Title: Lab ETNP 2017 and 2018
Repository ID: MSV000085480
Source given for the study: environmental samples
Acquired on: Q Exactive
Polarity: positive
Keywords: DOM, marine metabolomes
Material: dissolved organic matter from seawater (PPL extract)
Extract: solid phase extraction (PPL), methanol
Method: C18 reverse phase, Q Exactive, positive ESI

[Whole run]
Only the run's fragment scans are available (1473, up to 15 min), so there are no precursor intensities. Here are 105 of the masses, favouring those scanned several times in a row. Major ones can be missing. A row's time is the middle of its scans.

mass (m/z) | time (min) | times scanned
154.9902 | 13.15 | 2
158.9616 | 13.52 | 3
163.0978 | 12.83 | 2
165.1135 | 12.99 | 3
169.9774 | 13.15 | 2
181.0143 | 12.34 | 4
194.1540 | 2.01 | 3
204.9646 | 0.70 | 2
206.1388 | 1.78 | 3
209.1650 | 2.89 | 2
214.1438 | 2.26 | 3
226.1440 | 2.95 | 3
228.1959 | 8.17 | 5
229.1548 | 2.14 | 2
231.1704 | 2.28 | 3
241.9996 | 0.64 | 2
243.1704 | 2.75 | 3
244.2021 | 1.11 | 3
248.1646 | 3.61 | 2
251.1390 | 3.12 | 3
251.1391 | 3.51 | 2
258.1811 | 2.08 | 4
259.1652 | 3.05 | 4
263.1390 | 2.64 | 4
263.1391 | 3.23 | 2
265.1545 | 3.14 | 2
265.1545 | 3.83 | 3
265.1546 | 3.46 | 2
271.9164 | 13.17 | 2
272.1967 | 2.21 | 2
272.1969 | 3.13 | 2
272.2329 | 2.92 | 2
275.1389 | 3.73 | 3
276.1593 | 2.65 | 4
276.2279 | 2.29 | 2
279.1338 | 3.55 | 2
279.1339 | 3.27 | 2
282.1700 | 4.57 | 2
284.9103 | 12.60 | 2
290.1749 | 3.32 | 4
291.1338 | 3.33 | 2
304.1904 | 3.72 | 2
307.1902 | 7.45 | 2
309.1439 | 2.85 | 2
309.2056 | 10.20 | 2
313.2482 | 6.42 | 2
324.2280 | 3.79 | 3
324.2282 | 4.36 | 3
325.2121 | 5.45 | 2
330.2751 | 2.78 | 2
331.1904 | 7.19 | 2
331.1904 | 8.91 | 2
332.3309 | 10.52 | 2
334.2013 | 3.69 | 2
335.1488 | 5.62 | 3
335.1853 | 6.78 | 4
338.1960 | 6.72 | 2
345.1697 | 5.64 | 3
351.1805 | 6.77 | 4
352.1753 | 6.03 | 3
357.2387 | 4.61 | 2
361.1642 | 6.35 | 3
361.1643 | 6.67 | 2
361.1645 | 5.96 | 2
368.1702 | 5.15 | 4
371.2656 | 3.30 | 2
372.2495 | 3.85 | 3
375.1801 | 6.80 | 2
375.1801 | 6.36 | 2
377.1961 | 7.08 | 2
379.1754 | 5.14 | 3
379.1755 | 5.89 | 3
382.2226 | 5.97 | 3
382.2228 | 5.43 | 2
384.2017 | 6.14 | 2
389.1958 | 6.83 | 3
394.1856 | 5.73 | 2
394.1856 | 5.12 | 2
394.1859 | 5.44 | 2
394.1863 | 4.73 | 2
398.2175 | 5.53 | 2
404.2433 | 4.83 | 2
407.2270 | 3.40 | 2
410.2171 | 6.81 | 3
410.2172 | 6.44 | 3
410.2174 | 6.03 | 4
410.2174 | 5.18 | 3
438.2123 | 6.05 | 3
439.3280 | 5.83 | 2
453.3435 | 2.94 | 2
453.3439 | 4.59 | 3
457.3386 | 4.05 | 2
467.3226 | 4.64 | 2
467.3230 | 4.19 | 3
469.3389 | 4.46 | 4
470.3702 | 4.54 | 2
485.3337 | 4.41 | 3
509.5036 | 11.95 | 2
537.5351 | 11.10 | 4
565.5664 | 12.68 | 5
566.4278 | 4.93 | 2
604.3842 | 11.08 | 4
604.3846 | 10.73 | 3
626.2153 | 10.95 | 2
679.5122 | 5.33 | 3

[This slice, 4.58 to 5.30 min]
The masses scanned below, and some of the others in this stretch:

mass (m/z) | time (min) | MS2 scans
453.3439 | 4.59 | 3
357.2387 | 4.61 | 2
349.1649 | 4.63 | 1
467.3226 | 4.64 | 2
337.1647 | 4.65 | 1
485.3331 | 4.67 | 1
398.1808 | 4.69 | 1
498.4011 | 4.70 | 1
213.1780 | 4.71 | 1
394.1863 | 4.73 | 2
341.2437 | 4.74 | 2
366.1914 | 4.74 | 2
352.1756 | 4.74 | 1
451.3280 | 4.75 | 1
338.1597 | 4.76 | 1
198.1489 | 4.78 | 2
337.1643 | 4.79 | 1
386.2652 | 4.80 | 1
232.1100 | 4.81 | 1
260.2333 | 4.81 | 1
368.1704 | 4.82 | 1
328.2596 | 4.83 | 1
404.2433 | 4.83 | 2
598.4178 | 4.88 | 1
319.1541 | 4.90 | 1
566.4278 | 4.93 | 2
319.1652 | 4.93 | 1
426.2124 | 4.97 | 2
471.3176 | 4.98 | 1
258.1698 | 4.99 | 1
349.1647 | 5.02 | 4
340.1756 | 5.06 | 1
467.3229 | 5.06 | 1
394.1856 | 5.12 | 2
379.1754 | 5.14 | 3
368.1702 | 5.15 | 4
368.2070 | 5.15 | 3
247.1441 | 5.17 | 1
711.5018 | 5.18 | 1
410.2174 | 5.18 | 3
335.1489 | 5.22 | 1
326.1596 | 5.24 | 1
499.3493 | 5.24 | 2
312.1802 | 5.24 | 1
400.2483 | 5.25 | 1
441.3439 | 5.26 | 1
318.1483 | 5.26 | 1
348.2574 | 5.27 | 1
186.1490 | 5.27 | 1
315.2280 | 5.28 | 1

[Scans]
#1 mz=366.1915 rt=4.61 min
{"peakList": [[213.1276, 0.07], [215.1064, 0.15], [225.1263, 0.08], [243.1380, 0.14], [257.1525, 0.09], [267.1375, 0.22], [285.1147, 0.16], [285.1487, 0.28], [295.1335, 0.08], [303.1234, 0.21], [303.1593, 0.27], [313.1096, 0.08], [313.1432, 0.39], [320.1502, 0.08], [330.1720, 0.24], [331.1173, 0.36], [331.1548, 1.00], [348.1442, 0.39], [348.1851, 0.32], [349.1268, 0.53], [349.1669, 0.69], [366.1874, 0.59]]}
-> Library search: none. No formula scored well. Precursor loses H2O + NH3 to 331.1548.

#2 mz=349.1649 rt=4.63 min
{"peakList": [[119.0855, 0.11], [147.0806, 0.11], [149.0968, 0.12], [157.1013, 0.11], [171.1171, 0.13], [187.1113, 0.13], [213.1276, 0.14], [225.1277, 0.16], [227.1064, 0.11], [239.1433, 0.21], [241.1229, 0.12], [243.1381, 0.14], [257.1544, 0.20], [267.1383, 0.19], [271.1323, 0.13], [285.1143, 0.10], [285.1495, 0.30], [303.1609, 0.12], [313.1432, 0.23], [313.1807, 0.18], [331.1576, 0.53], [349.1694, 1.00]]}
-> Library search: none. No formula scored well. Precursor loses 2 H2O to 313.1432, CH2O2 + H2O to 285.1495, C6H10O5 to 187.1113. Fragments with one fitting formula: 171.1171 C13H15+, 157.1013 C12H13+, 119.0855 C9H11+.

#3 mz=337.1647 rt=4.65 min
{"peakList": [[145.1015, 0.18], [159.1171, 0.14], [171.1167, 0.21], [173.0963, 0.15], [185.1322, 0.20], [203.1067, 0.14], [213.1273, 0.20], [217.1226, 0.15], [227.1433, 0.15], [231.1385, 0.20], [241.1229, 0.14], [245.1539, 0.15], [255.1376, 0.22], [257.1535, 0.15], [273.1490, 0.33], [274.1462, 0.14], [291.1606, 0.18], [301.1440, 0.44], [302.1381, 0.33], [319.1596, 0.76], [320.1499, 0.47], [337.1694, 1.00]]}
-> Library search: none. No formula scored well. Precursor loses 2 H2O to 301.1440, CH2O2 + H2O to 273.1490. Fragments with one fitting formula: 171.1167 C13H15+, 159.1171 C12H15+, 145.1015 C11H13+.

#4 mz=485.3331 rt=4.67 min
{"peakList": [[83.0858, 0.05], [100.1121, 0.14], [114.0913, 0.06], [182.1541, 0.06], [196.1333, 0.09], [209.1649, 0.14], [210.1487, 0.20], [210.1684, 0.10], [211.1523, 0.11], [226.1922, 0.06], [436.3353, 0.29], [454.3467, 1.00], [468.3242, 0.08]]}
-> Best ion formula, uncertain: C24H45N4O6+. A better scan would help confirm this. Some main peaks are unassigned, so the spectrum may be mixed.

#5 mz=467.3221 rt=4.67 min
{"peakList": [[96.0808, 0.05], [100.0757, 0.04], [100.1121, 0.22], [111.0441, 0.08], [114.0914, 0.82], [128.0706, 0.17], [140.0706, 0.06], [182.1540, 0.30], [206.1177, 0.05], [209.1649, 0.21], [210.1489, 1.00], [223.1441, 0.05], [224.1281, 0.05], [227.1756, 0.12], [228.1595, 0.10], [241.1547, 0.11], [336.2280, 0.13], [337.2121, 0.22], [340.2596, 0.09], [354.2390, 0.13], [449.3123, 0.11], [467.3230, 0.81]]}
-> Likely formula C24H42N4O5 ([M+H]+, ion C24H43N4O5+). Estimated probability 0.82.
Fragment ions:
467.3230: C24H43N4O5+ precursor
449.3123: C24H41N4O4+
354.2390: C18H32N3O4+
340.2596: C18H34N3O3+
337.2121: C18H29N2O4+
336.2280: C18H30N3O3+
241.1547: C12H21N2O3+
228.1595: C12H22NO3+
227.1756: C12H23N2O2+
224.1281: C12H18NO3+
223.1441: C12H19N2O2+
210.1489: C12H20NO2+
209.1649: C12H21N2O+
206.1177: C12H16NO2+
182.1540: C11H20NO+
140.0706: C7H10NO2+
128.0706: C6H10NO2+
114.0914: C6H12NO+
111.0441: C6H7O2+
100.1121: C6H14N+
100.0757: C5H10NO+
96.0808: C6H10N+

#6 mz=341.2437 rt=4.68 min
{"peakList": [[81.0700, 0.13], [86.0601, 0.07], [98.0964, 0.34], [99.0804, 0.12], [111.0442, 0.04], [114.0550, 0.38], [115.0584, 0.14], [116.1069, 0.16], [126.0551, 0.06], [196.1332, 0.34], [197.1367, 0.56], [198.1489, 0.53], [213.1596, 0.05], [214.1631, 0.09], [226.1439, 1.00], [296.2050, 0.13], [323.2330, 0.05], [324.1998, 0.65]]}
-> Likely formula C18H32N2O4 ([M+H]+, ion C18H33N2O4+). Estimated probability 0.76.
Fragment ions:
323.2330: C18H31N2O3+
226.1439: C12H20NO3+
213.1596: C11H21N2O2+
198.1489: C11H20NO2+
196.1332: C11H18NO2+
126.0551: C6H8NO2+
116.1069: C6H14NO+
114.0550: C5H8NO2+
111.0442: C6H7O2+
99.0804: C6H11O+
98.0964: C6H12N+
86.0601: C4H8NO+
81.0700: C6H9+

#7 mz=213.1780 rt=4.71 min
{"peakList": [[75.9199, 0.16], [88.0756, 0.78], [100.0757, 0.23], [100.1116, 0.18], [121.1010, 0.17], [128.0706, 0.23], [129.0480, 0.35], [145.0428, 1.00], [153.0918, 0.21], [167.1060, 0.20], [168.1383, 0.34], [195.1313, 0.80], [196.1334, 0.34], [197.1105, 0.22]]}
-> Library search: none. No formula scored well.

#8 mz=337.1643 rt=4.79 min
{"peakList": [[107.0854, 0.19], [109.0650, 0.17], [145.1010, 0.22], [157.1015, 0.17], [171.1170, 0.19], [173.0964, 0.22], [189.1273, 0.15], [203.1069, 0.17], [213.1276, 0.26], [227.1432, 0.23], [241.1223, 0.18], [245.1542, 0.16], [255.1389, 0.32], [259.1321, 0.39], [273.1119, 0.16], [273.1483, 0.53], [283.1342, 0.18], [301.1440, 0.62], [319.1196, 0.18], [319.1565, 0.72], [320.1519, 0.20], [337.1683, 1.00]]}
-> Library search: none. No formula scored well. Precursor loses 2 H2O to 301.1440, CH2O2 + H2O to 273.1483, C6H12O6 to 157.1015. Fragments with one fitting formula: 171.1170 C13H15+, 157.1015 C12H13+, 145.1010 C11H13+, 109.0650 C7H9O+, 107.0854 C8H11+.

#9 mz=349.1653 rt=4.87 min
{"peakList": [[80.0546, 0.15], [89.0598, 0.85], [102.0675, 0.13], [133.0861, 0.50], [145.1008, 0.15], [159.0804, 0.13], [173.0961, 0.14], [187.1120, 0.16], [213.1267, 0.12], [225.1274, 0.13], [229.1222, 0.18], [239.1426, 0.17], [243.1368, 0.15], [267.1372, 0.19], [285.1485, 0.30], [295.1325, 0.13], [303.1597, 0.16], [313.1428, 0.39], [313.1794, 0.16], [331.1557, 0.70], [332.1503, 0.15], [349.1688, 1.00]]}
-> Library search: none. No formula scored well. Precursor loses H2O to 331.1557, 2 H2O to 313.1428, CH2O2 to 303.1597, CH2O2 + H2O to 285.1485. Fragments with one fitting formula: 145.1008 C11H13+, 133.0861 C6H13O3+, 89.0598 C4H9O2+. Commonly read as 133.0861 (polyethylene glycol unit), 89.0598 (polyethylene glycol unit), though other structures fit.

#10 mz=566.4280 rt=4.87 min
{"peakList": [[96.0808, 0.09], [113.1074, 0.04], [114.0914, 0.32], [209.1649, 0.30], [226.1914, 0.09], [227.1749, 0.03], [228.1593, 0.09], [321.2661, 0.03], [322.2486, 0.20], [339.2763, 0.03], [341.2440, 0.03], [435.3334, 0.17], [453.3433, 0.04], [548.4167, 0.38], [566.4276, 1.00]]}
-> [M+H]+ of C30H55N5O5; best candidate, uncertain: O=C1CCCCCNC(=O)CCCCCNC(=O)CCCCCNC(=O)CCCCCNC(=O)CCCCCN1. Estimated probability 0.58.
Fragment ions:
566.4276: C30H56N5O5+ precursor
548.4167: C30H54N5O4+
453.3433: C24H45N4O4+
435.3334: C24H43N4O3+
341.2440: C18H33N2O4+
339.2763: C18H35N4O2+
322.2486: C18H32N3O2+
228.1593: C12H22NO3+
227.1749: C12H23N2O2+
226.1914: C12H24N3O+
209.1649: C12H21N2O+
114.0914: C6H12NO+
113.1074: C6H13N2+
96.0808: C6H10N+
Structure candidates for C30H55N5O5 [M+H]+, most likely first:
O=C1CCCCCNC(=O)CCCCCNC(=O)CCCCCNC(=O)CCCCCNC(=O)CCCCCN1: 58%
something else: 42%

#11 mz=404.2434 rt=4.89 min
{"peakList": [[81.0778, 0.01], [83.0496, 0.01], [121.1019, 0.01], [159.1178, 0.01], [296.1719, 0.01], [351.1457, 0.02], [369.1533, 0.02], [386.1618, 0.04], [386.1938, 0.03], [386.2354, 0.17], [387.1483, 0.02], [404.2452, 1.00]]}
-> Best ion formula, uncertain: C23H34NO5+. A better scan would help confirm this.

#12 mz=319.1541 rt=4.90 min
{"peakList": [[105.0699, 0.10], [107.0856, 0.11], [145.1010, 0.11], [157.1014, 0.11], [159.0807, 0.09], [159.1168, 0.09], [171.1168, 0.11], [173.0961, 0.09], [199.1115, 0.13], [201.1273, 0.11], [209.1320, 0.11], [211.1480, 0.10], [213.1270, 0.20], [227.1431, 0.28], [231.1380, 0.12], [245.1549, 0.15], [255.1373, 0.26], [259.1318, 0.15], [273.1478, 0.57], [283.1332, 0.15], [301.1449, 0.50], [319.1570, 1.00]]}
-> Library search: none. No formula scored well. Precursor loses 2 H2O to 283.1332, CH2O2 to 273.1478, C2H4O2 to 259.1318, CH2O2 + H2O to 255.1373. Fragments with one fitting formula: 171.1168 C13H15+, 159.1168 C12H15+, 157.1014 C12H13+, 145.1010 C11H13+, 107.0856 C8H11+, 105.0699 C8H9+.

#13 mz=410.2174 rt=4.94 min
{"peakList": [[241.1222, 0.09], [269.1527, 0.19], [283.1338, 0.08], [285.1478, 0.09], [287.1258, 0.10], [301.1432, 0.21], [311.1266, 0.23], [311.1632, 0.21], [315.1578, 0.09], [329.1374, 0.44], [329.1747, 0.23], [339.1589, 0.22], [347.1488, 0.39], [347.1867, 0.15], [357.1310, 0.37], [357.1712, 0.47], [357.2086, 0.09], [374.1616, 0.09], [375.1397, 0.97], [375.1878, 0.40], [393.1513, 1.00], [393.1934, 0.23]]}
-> Likely formula C21H28O7 ([M+NH4]+, ion C21H32NO7+).

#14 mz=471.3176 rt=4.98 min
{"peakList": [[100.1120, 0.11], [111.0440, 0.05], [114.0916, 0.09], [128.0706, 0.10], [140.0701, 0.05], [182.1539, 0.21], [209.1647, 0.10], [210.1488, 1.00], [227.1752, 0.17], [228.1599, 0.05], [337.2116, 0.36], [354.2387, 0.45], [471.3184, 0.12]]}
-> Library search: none. Formula candidates: C23H43N4O6+ 0.30. Fragments with one fitting formula: 128.0706 C6H10NO2+, 114.0916 C6H12NO+, 100.1120 C6H14N+.

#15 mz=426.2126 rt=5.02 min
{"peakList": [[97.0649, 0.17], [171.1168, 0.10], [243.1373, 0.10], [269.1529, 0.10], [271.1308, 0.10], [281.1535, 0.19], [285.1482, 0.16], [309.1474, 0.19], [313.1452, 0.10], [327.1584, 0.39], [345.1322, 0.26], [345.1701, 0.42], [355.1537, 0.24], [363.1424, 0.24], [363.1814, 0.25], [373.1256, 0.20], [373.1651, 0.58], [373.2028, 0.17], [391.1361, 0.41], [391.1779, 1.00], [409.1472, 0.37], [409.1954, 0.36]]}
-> Likely formula C21H28O8 ([M+NH4]+, ion C21H32NO8+). Estimated probability 0.95.
Fragment ions:
373.1651: C21H25O6+
363.1814: C20H27O6+
363.1424: C19H23O7+
355.1537: C21H23O5+
345.1701: C20H25O5+
345.1322: C19H21O6+
327.1584: C20H23O4+
309.1474: C20H21O3+
285.1482: C18H21O3+
281.1535: C19H21O2+
269.1529: C18H21O2+
243.1373: C16H19O2+
171.1168: C13H15+
97.0649: C6H9O+

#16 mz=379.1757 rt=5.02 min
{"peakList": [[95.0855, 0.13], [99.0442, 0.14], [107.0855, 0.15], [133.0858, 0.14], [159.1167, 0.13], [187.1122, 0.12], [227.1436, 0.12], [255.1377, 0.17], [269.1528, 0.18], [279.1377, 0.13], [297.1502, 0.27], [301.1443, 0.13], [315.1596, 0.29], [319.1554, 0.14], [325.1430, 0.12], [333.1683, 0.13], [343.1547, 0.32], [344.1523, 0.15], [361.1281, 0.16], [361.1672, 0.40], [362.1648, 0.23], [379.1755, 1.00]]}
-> Likely formula C20H26O7 ([M+H]+, ion C20H27O7+). Estimated probability 0.97.
Fragment ions:
379.1755: C20H27O7+ precursor
343.1547: C20H23O5+
325.1430: C20H21O4+
315.1596: C19H23O4+
301.1443: C18H21O4+
279.1377: C19H19O2+
269.1528: C18H21O2+
255.1377: C17H19O2+
227.1436: C16H19O+
187.1122: C13H15O+
159.1167: C12H15+
133.0858: C6H13O3+
107.0855: C8H11+
99.0442: C5H7O2+
95.0855: C7H11+
Structure candidates for C20H26O7 [M+H]+, most likely first:
Chaparrinone, CC1=CC(=O)C(O)C2(C)C1CC1OC(=O)CC3C(C)C(O)C4(O)OCC13C42: 7%
CC1CC(C)(O)C(=O)C2CC3C(O)C4(C)OC25C(C(=O)OC35CC4C)C1=O: 3%
something else: 90%

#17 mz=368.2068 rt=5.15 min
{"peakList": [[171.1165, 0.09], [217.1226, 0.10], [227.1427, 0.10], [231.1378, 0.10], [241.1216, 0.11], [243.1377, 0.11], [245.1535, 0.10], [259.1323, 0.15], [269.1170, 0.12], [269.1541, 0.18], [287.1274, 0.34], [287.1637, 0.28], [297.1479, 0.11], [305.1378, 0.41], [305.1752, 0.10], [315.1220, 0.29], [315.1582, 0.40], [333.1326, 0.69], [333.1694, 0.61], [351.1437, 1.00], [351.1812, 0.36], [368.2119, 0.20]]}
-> Likely formula C19H26O6 ([M+NH4]+, ion C19H30NO6+). Estimated probability 0.96.
Fragment ions:
351.1812: C19H27O6+
333.1694: C19H25O5+
315.1582: C19H23O4+
305.1752: C18H25O4+
305.1378: C17H21O5+
297.1479: C19H21O3+
287.1637: C18H23O3+
287.1274: C17H19O4+
269.1541: C18H21O2+
269.1170: C17H17O3+
259.1323: C16H19O3+
245.1535: C16H21O2+
243.1377: C16H19O2+
241.1216: C16H17O2+
231.1378: C15H19O2+
227.1427: C16H19O+
217.1226: C14H17O2+
171.1165: C13H15+

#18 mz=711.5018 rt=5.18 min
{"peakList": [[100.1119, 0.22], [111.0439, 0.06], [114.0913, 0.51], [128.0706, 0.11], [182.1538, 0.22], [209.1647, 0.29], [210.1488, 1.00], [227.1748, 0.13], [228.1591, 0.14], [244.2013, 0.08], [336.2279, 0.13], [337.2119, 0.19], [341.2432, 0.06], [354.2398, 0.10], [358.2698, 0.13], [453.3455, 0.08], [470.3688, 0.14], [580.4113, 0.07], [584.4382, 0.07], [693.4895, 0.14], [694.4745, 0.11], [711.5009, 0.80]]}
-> Likely formula C36H66N6O8 ([M+H]+, ion C36H67N6O8+). Estimated probability 0.72.
Fragment ions:
711.5009: C36H67N6O8+ precursor
694.4745: C36H64N5O8+
693.4895: C36H65N6O7+
584.4382: C30H58N5O6+
580.4113: C35H54N3O4+
470.3688: C24H48N5O4+
358.2698: C18H36N3O4+
341.2432: C18H33N2O4+
337.2119: C18H29N2O4+
336.2279: C18H30N3O3+
244.2013: C12H26N3O2+
228.1591: C12H22NO3+
227.1748: C12H23N2O2+
210.1488: C12H20NO2+
209.1647: C12H21N2O+
182.1538: C11H20NO+
128.0706: C6H10NO2+
114.0913: C6H12NO+
111.0439: C6H7O2+
100.1119: C6H14N+

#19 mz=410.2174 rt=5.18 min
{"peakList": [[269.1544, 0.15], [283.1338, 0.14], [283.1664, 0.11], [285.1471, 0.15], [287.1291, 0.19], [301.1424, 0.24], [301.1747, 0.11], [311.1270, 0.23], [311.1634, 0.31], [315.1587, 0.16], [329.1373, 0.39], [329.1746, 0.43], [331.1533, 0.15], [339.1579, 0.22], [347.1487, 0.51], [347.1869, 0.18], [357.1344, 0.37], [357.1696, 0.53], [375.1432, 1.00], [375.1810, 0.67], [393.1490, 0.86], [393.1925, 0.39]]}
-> Likely formula C21H28O7 ([M+NH4]+, ion C21H32NO7+). Estimated probability 0.94.
Fragment ions:
375.1810: C21H27O6+
357.1696: C21H25O5+
347.1487: C19H23O6+
339.1579: C21H23O4+
331.1533: C19H23O5+
329.1746: C20H25O4+
329.1373: C19H21O5+
315.1587: C19H23O4+
311.1634: C20H23O3+
311.1270: C19H19O4+
301.1424: C18H21O4+
283.1338: C18H19O3+
269.1544: C18H21O2+

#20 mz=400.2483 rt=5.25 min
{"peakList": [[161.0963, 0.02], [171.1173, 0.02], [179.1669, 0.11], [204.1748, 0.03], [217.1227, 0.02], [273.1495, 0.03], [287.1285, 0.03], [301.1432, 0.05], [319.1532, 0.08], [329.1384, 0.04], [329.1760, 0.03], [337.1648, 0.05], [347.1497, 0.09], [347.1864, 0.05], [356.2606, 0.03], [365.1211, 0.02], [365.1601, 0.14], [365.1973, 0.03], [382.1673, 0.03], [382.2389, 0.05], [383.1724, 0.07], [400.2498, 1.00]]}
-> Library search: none. No formula scored well. Fragments with one fitting formula: 171.1173 C13H15+.

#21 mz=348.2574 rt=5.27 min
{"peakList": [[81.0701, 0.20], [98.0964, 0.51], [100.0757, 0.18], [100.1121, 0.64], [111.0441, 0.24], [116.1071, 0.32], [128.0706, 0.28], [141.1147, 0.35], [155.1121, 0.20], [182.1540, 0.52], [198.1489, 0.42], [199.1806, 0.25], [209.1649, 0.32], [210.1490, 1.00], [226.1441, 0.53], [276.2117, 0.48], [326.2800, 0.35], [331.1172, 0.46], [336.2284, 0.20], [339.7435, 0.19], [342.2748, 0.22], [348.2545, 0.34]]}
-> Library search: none. No formula scored well. Fragments with one fitting formula: 128.0706 C6H10NO2+, 116.1071 C6H14NO+, 111.0441 C6H7O2+, 100.1121 C6H14N+, 100.0757 C5H10NO+, 98.0964 C6H12N+, 81.0701 C6H9+.

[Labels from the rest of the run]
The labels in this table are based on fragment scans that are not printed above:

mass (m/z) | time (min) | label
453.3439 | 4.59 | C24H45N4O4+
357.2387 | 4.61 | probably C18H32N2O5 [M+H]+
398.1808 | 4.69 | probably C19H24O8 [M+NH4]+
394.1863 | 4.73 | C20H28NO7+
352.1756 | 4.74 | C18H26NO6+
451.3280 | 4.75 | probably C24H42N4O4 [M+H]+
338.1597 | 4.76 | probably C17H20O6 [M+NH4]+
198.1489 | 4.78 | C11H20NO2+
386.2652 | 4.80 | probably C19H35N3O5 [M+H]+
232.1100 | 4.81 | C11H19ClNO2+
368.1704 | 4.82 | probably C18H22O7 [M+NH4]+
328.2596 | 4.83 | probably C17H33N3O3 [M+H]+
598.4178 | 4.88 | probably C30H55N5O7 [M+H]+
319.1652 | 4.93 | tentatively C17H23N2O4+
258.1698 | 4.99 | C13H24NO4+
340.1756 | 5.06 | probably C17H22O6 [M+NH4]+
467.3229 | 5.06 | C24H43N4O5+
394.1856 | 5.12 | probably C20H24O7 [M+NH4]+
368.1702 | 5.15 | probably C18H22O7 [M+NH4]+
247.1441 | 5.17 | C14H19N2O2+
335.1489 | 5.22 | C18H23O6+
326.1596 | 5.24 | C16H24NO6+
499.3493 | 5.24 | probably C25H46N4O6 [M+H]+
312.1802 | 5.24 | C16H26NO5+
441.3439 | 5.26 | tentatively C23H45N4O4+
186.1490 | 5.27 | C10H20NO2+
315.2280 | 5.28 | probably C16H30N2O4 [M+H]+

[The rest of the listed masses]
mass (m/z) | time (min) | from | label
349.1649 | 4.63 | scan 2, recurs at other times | not assigned (perhaps background, or a peak's tail)
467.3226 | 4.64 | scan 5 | probably C24H42N4O5 [M+H]+
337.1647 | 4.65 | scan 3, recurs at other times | not assigned (perhaps background, or a peak's tail)
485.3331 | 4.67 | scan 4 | tentatively C24H45N4O6+ (the spectrum may be mixed)
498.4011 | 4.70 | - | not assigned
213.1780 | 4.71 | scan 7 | not assigned
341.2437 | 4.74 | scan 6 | probably C18H32N2O4 [M+H]+
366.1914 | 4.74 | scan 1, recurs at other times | not assigned (perhaps background, or a peak's tail)
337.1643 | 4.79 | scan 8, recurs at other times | not assigned (perhaps background, or a peak's tail)
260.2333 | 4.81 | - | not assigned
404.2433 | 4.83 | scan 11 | tentatively C23H34NO5+
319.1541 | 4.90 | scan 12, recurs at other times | not assigned (perhaps background, or a peak's tail)
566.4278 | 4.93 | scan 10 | tentatively O=C1CCCCCNC(=O)CCCCCNC(=O)CCCCCNC(=O)CCCCCNC(=O)CCCCCN1, C30H55N5O5 [M+H]+, usually a lab contaminant
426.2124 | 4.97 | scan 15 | probably C21H28O8 [M+NH4]+
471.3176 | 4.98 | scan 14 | not assigned
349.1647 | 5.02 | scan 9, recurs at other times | not assigned (perhaps background, or a peak's tail)
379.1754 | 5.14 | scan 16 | probably C20H26O7 [M+H]+
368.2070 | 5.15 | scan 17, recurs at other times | probably C19H26O6 [M+NH4]+ (perhaps background, or a peak's tail)
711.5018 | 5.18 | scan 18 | probably C36H66N6O8 [M+H]+
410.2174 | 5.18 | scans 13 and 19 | probably C21H28O7 [M+NH4]+
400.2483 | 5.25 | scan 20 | not assigned
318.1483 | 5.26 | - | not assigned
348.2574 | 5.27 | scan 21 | not assigned